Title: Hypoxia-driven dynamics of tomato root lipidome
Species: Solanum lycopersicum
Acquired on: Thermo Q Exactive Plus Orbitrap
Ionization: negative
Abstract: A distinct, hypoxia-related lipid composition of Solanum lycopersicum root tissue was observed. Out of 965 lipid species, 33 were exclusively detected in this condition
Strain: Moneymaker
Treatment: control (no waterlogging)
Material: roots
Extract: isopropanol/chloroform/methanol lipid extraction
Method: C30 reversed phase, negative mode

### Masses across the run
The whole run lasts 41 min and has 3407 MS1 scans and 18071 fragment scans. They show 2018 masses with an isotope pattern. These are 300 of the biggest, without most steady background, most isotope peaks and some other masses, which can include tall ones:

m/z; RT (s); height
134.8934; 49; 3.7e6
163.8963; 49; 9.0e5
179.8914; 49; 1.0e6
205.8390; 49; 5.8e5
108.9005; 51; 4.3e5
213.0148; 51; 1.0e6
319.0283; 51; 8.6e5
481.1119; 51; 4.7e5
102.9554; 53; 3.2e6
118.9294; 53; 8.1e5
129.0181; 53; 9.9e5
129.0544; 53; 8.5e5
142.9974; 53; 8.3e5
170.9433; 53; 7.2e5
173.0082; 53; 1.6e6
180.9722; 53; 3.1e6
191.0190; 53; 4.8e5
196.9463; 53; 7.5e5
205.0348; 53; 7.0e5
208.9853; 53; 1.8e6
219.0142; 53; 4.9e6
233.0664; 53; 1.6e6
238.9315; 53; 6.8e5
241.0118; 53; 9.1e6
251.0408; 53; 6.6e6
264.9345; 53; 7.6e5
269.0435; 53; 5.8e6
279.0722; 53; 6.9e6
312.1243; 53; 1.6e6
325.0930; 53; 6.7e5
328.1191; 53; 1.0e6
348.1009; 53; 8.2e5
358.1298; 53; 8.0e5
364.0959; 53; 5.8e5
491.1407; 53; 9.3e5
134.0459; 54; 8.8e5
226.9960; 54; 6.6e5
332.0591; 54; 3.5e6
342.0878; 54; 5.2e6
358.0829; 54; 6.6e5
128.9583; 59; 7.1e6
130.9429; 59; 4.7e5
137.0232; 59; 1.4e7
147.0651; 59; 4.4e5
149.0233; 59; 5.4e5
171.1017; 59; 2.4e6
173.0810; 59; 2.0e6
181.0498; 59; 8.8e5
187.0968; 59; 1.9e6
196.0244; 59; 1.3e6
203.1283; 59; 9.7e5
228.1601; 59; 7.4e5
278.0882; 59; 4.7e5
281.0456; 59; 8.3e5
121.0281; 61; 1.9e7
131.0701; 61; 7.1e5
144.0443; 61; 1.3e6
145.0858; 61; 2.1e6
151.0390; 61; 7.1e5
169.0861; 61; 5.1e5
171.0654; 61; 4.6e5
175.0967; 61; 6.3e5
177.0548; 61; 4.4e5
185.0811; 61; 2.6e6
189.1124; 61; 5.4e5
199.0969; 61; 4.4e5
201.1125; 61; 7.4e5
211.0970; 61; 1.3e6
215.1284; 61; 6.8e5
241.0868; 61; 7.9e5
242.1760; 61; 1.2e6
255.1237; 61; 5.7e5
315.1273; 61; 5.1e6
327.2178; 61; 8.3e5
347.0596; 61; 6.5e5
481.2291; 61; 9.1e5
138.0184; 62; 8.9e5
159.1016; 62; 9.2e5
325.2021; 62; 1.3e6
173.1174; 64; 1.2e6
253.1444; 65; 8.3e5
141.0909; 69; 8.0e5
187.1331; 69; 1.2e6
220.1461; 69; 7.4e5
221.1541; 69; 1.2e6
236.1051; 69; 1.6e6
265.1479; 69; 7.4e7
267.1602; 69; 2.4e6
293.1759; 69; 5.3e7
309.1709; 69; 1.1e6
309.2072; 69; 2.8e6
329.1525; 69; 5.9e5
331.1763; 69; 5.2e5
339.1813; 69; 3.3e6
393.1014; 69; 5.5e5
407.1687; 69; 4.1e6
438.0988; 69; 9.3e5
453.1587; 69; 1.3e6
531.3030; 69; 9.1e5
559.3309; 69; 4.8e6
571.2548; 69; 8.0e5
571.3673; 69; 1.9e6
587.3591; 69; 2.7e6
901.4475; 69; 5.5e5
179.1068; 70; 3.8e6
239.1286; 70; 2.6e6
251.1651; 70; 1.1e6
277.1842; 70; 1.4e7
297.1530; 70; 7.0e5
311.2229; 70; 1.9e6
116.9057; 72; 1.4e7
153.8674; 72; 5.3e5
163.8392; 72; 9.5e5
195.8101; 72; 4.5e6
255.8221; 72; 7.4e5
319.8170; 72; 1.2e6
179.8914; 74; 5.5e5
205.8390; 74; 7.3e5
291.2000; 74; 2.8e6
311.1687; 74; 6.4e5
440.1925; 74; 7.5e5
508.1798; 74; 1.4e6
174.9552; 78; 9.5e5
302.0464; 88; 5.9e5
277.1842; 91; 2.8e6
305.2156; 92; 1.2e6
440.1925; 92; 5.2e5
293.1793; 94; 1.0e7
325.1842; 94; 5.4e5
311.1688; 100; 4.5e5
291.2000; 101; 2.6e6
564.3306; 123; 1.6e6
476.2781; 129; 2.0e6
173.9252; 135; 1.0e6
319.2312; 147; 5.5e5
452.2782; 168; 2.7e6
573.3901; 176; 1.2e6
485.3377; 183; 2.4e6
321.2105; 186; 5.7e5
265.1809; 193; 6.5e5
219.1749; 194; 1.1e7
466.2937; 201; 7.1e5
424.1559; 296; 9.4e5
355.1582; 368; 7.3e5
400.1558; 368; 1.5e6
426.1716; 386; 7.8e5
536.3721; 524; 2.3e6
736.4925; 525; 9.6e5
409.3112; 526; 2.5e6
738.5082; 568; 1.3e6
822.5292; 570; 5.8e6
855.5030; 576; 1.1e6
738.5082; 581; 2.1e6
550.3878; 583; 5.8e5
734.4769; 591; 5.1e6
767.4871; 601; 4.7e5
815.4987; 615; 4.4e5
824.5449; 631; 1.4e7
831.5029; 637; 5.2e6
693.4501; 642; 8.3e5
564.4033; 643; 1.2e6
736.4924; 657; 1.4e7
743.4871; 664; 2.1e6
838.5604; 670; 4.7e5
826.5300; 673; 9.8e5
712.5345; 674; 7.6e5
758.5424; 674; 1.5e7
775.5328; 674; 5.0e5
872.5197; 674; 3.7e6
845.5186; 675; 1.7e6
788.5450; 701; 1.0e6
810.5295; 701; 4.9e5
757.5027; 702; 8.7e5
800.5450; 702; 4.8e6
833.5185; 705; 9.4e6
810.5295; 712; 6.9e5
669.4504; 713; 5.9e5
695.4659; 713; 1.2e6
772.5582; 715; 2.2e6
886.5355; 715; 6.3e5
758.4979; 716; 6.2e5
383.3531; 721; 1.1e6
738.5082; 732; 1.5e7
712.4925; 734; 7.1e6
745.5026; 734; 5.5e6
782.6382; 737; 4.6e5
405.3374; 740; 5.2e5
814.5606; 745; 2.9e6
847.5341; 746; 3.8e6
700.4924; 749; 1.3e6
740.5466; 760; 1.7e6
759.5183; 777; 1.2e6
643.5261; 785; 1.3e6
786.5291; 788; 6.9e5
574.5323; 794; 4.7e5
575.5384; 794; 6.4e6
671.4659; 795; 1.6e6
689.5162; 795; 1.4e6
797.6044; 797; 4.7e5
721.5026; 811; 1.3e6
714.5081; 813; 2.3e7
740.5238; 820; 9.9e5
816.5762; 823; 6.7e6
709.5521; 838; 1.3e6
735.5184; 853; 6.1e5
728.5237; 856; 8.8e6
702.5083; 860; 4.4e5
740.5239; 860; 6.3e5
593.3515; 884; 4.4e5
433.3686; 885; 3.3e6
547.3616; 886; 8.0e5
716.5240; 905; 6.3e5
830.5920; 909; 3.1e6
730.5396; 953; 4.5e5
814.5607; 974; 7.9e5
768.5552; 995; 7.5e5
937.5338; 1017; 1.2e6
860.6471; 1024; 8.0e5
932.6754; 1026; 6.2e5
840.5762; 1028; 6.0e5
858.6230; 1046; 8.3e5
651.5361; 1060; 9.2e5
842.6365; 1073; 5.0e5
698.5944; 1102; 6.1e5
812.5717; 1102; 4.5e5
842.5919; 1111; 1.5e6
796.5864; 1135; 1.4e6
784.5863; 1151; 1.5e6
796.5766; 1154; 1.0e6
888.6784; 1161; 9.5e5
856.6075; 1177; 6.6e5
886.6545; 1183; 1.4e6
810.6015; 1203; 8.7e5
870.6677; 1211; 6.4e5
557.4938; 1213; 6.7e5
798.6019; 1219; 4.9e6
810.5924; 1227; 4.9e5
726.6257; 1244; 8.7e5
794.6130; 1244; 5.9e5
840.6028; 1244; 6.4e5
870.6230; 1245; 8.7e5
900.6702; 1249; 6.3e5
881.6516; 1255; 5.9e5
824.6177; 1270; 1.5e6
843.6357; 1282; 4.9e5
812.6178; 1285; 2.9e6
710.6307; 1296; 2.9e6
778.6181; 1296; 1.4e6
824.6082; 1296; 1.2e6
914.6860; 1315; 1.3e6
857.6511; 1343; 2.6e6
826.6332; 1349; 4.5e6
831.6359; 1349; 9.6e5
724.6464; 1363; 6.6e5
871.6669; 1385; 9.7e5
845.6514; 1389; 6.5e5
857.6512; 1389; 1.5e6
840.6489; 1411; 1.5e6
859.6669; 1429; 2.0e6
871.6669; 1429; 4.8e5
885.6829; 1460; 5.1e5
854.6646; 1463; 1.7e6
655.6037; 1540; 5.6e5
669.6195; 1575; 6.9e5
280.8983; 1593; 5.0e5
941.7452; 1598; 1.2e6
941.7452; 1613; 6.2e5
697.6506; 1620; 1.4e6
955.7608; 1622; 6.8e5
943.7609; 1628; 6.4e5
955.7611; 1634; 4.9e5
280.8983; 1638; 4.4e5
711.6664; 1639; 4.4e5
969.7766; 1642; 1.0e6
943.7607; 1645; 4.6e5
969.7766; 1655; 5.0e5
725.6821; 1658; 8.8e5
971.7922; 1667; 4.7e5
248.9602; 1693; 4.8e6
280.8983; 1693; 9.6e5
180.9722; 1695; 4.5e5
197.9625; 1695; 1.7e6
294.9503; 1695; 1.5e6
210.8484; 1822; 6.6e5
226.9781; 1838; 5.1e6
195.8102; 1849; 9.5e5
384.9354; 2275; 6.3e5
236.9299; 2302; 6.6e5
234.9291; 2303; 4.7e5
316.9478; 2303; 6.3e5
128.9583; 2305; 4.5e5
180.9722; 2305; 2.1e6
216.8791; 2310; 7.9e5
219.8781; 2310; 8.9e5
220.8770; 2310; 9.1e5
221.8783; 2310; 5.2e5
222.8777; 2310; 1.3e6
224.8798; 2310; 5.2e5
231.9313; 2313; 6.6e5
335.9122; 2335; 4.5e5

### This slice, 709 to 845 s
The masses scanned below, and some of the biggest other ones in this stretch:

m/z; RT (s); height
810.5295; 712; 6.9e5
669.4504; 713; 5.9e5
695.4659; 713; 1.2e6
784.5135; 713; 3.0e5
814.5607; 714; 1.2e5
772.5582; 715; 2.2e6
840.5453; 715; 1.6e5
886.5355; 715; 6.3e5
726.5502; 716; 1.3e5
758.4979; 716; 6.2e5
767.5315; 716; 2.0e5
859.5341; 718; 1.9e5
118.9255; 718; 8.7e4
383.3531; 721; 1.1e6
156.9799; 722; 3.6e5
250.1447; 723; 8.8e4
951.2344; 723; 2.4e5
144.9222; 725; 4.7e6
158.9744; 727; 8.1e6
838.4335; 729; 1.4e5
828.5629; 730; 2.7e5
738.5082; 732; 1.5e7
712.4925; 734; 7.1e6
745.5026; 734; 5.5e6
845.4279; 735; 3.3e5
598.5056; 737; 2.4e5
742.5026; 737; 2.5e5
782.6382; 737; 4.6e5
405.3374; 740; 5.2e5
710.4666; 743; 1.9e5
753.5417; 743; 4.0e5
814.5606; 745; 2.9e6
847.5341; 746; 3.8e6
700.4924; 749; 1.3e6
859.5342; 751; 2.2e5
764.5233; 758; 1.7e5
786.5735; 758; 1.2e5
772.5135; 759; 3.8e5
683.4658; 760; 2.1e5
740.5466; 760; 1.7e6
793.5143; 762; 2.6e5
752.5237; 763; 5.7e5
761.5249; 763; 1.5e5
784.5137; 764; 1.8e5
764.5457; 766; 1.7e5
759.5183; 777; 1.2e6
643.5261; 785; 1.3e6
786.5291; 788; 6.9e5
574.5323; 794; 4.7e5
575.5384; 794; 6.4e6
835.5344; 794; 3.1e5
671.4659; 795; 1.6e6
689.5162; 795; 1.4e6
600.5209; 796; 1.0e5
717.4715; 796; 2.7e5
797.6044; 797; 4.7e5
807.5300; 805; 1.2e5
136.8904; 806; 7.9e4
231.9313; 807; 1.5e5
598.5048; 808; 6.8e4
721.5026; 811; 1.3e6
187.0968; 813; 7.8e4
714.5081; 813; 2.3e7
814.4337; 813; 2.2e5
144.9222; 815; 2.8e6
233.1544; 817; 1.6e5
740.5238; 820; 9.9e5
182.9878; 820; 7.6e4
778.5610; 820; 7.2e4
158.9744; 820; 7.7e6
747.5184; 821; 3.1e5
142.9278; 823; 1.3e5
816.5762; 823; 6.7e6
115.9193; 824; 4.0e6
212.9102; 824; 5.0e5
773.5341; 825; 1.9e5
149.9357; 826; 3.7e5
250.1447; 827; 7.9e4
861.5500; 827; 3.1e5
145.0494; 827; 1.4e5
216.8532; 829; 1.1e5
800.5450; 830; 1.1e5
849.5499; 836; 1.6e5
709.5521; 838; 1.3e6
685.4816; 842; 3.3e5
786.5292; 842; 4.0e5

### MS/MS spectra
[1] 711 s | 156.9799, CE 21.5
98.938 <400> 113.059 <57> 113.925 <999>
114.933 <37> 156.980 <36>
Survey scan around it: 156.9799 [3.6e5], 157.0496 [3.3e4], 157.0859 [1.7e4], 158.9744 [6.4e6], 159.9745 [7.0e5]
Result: Reads as inorganic or metal-containing ion.

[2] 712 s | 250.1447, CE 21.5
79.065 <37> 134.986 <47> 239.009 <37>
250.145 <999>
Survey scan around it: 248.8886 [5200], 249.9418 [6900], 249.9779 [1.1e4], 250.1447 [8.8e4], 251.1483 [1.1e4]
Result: Reads as inorganic or metal-containing ion. A better scan would help confirm this.

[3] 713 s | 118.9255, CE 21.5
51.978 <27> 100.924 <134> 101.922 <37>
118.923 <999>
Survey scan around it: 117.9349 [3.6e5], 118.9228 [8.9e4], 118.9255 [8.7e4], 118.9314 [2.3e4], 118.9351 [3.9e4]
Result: Reads as inorganic or metal-containing ion. A better scan would help confirm this. The spectrum may be mixed.

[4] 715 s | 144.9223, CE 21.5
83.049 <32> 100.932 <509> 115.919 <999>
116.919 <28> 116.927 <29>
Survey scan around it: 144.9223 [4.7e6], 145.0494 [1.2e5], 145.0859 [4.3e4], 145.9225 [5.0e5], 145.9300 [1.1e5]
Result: Reads as inorganic or metal-containing ion.

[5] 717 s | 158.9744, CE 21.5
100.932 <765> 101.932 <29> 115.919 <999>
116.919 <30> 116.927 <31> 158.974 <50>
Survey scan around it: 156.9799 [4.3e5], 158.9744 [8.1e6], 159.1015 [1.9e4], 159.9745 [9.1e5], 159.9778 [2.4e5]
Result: Reads as inorganic or metal-containing ion.

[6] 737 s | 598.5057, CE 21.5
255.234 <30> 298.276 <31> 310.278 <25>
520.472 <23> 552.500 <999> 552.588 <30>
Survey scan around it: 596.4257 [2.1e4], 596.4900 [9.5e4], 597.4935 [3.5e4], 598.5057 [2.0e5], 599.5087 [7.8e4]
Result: Composition C35H68NO6-; not identified further. Class: Sphingolipids.

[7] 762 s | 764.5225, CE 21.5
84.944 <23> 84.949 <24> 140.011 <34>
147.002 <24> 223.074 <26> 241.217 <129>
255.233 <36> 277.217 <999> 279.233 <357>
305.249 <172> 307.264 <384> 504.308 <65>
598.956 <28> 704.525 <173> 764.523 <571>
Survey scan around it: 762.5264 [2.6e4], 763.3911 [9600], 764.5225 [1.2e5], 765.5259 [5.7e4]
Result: Assigned ions: 307.264 C20H35O2-, 305.249 C20H33O2-, 279.233 C18H31O2-, 277.217 C18H29O2-. [M-H]- of PE 38:5, C43H76NO8P (rule-based lipid annotation).

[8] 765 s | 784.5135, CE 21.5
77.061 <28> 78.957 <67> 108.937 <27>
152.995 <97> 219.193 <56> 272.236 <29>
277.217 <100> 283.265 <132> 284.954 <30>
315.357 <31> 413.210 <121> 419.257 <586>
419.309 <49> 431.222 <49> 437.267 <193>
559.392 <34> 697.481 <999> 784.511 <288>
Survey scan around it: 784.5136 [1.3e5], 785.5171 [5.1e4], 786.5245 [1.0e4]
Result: Peaks explained: 697.481 C39H70O8P-, 437.267 C21H42O7P-, 419.257 C21H40O6P-, 283.265 C18H35O2-. Composition C42H75NO10P-; not identified further. Class: Glycerophospholipids.

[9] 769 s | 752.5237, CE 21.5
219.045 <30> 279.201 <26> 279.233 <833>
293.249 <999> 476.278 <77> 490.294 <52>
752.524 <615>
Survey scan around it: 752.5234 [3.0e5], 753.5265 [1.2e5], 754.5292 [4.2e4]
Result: Assigned ions: 490.294 C24H45NO7P-, 476.278 C23H43NO7P-, 293.249 C19H33O2-, 279.233 C18H31O2-. Likely formula C42H76NO8P ([M-H]-, ion C42H75NO8P-). Class: Glycerophospholipids.

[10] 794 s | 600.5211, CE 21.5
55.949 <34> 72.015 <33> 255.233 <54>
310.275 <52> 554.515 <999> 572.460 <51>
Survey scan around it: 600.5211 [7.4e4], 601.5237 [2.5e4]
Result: Fragment formulas: 554.515 C34H68NO4-, 310.275 C19H36NO2-, 255.233 C16H31O2-. Composition C35H70NO6-; not identified further. Class: Sphingolipids.

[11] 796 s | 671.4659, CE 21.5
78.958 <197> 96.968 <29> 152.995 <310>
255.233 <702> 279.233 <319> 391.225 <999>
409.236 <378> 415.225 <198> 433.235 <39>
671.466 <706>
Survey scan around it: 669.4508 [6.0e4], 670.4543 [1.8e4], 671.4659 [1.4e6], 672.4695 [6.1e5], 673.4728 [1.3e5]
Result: Fragment formulas: 409.236 C19H38O7P-, 391.225 C19H36O6P-, 255.233 C16H31O2-. phosphatidic acid; PA 16:0_18:2; C37H69O8P; [M-H]-. Double-bond positions are not determined.

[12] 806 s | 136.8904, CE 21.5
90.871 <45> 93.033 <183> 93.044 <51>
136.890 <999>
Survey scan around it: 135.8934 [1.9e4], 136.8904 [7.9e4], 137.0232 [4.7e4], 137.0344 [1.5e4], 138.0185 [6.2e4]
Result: Reads as inorganic or metal-containing ion. A better scan would help confirm this.

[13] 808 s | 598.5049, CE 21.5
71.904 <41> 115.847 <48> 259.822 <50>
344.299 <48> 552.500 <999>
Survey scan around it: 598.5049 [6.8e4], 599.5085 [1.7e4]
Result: Composition C35H68NO6-; not identified further. Class: Sphingolipids.

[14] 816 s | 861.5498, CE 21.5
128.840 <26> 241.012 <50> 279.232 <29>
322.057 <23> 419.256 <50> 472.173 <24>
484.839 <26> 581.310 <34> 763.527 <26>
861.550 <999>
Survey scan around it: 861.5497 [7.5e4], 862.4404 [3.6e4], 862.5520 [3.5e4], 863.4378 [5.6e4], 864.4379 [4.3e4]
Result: Assigned product ions: 581.310 C27H50O11P-, 419.256 C21H40O6P-, 241.012 C6H10O8P-. Tentatively the lipid PI 36:2 (C45H83O13P, [M-H]-).

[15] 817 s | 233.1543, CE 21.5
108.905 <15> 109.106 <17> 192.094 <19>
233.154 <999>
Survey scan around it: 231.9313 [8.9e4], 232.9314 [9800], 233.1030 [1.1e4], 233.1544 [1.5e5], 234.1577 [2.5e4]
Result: Tentative composition C15H21O2-. A better scan would help confirm this.

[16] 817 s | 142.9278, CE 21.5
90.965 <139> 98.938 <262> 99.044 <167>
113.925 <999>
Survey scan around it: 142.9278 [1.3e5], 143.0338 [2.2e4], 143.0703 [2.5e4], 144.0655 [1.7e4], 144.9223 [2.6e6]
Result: Reads as inorganic or metal-containing ion.

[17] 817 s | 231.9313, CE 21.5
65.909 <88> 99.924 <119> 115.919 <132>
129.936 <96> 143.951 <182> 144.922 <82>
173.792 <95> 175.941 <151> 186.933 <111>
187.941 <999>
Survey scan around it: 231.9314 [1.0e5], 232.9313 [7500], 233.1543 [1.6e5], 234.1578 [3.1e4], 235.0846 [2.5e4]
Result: Reads as inorganic or metal-containing ion.

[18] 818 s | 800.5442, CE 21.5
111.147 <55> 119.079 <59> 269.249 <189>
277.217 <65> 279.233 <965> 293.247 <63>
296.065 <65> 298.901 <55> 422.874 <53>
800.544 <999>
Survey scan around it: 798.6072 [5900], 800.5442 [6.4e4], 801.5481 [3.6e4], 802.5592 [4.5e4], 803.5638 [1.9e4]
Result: Assigned product ions: 279.233 C18H31O2-, 277.217 C18H29O2-, 269.249 C17H33O2-. Probably PS 37:2, C43H80NO10P, as [M-H]-.

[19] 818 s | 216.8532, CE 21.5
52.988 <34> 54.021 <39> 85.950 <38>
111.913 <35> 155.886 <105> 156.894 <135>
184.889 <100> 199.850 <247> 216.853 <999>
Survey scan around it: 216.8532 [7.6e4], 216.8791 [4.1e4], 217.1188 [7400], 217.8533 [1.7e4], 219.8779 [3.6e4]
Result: Reads as inorganic or metal-containing ion.

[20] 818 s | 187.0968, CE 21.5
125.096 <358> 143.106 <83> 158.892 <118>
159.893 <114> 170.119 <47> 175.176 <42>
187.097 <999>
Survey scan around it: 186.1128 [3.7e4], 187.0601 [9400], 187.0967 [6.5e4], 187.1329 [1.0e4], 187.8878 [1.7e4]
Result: Neutral losses: CO2 to 143.106.

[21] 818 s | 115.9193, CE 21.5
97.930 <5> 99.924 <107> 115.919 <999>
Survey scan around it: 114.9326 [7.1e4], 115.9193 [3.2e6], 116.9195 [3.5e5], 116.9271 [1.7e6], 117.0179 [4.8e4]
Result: Reads as inorganic or metal-containing ion. A better scan would help confirm this.

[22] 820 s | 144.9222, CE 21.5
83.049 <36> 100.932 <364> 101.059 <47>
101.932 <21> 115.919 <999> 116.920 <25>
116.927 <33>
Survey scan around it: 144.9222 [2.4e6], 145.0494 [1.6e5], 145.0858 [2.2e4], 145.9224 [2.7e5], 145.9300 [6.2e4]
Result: Reads as inorganic or metal-containing ion.

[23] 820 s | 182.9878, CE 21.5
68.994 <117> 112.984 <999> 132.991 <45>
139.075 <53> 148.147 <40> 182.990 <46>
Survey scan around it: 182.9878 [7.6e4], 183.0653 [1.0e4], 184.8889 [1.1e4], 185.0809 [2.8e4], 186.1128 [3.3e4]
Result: Reads as inorganic or metal-containing ion. A better scan would help confirm this.

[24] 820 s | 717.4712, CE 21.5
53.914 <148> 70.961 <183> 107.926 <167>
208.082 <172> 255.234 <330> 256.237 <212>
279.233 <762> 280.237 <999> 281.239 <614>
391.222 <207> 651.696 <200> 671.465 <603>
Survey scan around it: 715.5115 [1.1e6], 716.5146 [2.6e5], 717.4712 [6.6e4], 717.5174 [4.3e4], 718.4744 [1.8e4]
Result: This mass peaks at the same time as that of scan 11, and the two masses fit one molecule, C37H69O8P, as [M-H]- there and [M+HCOO]- here. So this ion is probably C38H70O10P-.

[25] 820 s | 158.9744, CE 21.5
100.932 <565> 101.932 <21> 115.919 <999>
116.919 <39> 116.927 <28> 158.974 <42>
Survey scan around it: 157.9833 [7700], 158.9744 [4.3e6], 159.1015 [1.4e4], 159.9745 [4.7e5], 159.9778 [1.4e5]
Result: Reads as inorganic or metal-containing ion.

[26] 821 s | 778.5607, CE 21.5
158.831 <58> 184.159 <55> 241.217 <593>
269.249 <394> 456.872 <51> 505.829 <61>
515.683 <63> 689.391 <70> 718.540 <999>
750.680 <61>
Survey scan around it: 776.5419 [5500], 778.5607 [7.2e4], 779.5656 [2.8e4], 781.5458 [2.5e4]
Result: Fragment formulas: 718.540 C39H77NO8P-, 241.217 C15H29O2-. PC 15:0_17:0, C40H80NO8P, [M+HCOO]-; phosphatidylcholine by its class-specific fragments. Branching and the place of the chain on the backbone are not determined.

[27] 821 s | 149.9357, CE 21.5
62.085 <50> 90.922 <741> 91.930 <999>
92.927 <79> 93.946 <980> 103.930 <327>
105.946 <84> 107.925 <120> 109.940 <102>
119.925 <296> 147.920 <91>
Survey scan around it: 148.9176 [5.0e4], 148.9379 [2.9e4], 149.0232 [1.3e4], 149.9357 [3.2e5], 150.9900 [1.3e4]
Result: Reads as inorganic or metal-containing ion.

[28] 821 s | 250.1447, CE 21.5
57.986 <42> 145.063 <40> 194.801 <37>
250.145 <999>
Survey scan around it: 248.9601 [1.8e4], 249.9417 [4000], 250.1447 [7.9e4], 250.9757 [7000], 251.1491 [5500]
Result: Reads as inorganic or metal-containing ion. A better scan would help confirm this.

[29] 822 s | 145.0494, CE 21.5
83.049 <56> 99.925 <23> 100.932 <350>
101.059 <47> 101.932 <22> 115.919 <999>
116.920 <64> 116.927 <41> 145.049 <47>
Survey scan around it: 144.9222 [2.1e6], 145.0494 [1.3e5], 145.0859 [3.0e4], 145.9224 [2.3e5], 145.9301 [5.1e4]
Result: Reads as inorganic or metal-containing ion. The spectrum may be mixed.

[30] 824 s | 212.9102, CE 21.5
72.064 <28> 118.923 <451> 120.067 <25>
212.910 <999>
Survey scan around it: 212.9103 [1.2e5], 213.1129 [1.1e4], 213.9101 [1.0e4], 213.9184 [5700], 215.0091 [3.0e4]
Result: Reads as inorganic or metal-containing ion. A better scan would help confirm this.

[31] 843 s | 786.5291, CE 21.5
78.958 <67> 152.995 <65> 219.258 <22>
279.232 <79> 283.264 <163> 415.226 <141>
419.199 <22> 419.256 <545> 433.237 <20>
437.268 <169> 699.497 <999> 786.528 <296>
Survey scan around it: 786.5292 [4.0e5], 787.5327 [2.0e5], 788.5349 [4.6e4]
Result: Assigned product ions: 699.497 C39H72O8P-, 419.256 C21H40O6P-. Likely formula C42H78NO10P ([M-H]-, ion C42H77NO10P-). Class: Glycerophospholipids.

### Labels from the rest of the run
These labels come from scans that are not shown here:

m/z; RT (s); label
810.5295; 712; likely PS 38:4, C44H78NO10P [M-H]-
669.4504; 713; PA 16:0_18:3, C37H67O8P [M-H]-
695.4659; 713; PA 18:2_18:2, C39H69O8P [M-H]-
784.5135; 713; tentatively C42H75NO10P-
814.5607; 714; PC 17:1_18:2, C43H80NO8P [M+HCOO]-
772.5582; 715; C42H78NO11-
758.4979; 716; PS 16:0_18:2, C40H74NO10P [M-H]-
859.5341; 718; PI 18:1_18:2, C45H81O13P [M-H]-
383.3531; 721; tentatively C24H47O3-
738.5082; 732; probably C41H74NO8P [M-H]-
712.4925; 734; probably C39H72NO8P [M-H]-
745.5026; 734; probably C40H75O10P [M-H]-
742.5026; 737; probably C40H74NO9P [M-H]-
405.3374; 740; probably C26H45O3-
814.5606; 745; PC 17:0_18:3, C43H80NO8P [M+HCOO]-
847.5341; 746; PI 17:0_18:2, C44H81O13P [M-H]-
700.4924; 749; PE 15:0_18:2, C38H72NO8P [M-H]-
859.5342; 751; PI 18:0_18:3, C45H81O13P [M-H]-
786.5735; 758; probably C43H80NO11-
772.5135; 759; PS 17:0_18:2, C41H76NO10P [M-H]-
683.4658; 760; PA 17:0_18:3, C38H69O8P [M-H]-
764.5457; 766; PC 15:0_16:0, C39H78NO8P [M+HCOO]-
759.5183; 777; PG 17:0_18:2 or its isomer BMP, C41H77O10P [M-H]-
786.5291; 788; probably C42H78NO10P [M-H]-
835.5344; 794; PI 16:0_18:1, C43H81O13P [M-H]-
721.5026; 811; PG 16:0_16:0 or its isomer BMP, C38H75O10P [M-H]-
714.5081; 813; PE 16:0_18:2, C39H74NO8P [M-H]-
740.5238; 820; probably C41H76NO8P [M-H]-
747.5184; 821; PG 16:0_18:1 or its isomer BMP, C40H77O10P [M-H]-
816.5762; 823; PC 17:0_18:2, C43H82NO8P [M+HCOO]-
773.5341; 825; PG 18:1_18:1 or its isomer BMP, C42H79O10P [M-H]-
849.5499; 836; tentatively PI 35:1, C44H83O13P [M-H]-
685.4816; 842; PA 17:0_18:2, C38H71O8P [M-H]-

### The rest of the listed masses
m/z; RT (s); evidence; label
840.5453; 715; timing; probably [M+HCOO+HCOONa]- of the molecule that gives 772.5582 (C41H77NO9)
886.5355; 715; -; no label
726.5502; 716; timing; probably [M-H]- of the molecule that gives 772.5582 (C41H77NO9)
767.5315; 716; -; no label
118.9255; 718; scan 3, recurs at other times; probably an inorganic or metal-containing ion (perhaps background, or a peak's tail)
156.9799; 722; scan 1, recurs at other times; probably an inorganic or metal-containing ion (perhaps background, or a peak's tail)
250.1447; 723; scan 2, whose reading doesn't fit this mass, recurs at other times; no label (perhaps background, or a peak's tail)
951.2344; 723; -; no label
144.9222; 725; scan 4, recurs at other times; probably an inorganic or metal-containing ion (perhaps background, or a peak's tail)
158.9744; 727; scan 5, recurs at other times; probably an inorganic or metal-containing ion (perhaps background, or a peak's tail)
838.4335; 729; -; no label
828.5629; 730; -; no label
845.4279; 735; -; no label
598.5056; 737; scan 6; C35H68NO6-
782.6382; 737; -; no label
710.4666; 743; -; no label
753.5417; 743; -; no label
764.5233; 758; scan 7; PE 38:5, C43H76NO8P [M-H]-
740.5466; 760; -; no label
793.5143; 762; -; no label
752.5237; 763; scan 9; probably C42H76NO8P [M-H]-
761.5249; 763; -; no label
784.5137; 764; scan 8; C42H75NO10P-
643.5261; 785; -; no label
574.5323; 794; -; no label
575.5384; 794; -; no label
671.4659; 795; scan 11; PA 16:0_18:2, C37H69O8P [M-H]-
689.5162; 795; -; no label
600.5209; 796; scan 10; C35H70NO6-
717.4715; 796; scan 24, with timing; probably [M+HCOO]- of the molecule that gives 671.4659 (PA 16:0_18:2)
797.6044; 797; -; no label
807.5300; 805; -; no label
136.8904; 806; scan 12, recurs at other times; probably an inorganic or metal-containing ion (perhaps background, or a peak's tail)
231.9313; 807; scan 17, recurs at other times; probably an inorganic or metal-containing ion (perhaps background, or a peak's tail)
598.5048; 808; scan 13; C35H68NO6-
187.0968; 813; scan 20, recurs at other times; no label (perhaps background, or a peak's tail)
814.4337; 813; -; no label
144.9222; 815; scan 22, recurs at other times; probably an inorganic or metal-containing ion (perhaps background, or a peak's tail)
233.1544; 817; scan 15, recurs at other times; tentatively C15H21O2- (perhaps background, or a peak's tail)
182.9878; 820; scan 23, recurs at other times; probably an inorganic or metal-containing ion (perhaps background, or a peak's tail)
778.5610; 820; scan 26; PC 15:0_17:0, C40H80NO8P [M+HCOO]-
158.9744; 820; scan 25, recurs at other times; probably an inorganic or metal-containing ion (perhaps background, or a peak's tail)
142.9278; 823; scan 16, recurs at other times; probably an inorganic or metal-containing ion (perhaps background, or a peak's tail)
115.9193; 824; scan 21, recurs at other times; probably an inorganic or metal-containing ion (perhaps background, or a peak's tail)
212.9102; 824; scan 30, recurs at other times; probably an inorganic or metal-containing ion (perhaps background, or a peak's tail)
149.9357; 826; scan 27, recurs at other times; probably an inorganic or metal-containing ion (perhaps background, or a peak's tail)
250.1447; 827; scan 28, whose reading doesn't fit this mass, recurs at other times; no label (perhaps background, or a peak's tail)
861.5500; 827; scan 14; tentatively PI 36:2, C45H83O13P [M-H]-
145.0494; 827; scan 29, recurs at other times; probably an inorganic or metal-containing ion (perhaps background, or a peak's tail)
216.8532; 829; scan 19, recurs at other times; probably an inorganic or metal-containing ion (perhaps background, or a peak's tail)
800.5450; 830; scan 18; likely PS 37:2, C43H80NO10P [M-H]-
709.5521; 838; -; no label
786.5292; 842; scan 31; probably C42H78NO10P [M-H]-

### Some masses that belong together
- At 715 s, 3 masses probably come from one molecule, C41H77NO9: 772.5582 [M+HCOO]-, 726.5502 [M-H]- and 840.5453 [M+HCOO+HCOONa]-.
- At 795 s, 2 masses probably come from one molecule, PA 16:0_18:2 (C37H69O8P): 671.4659 [M-H]- and 717.4715 [M+HCOO]-.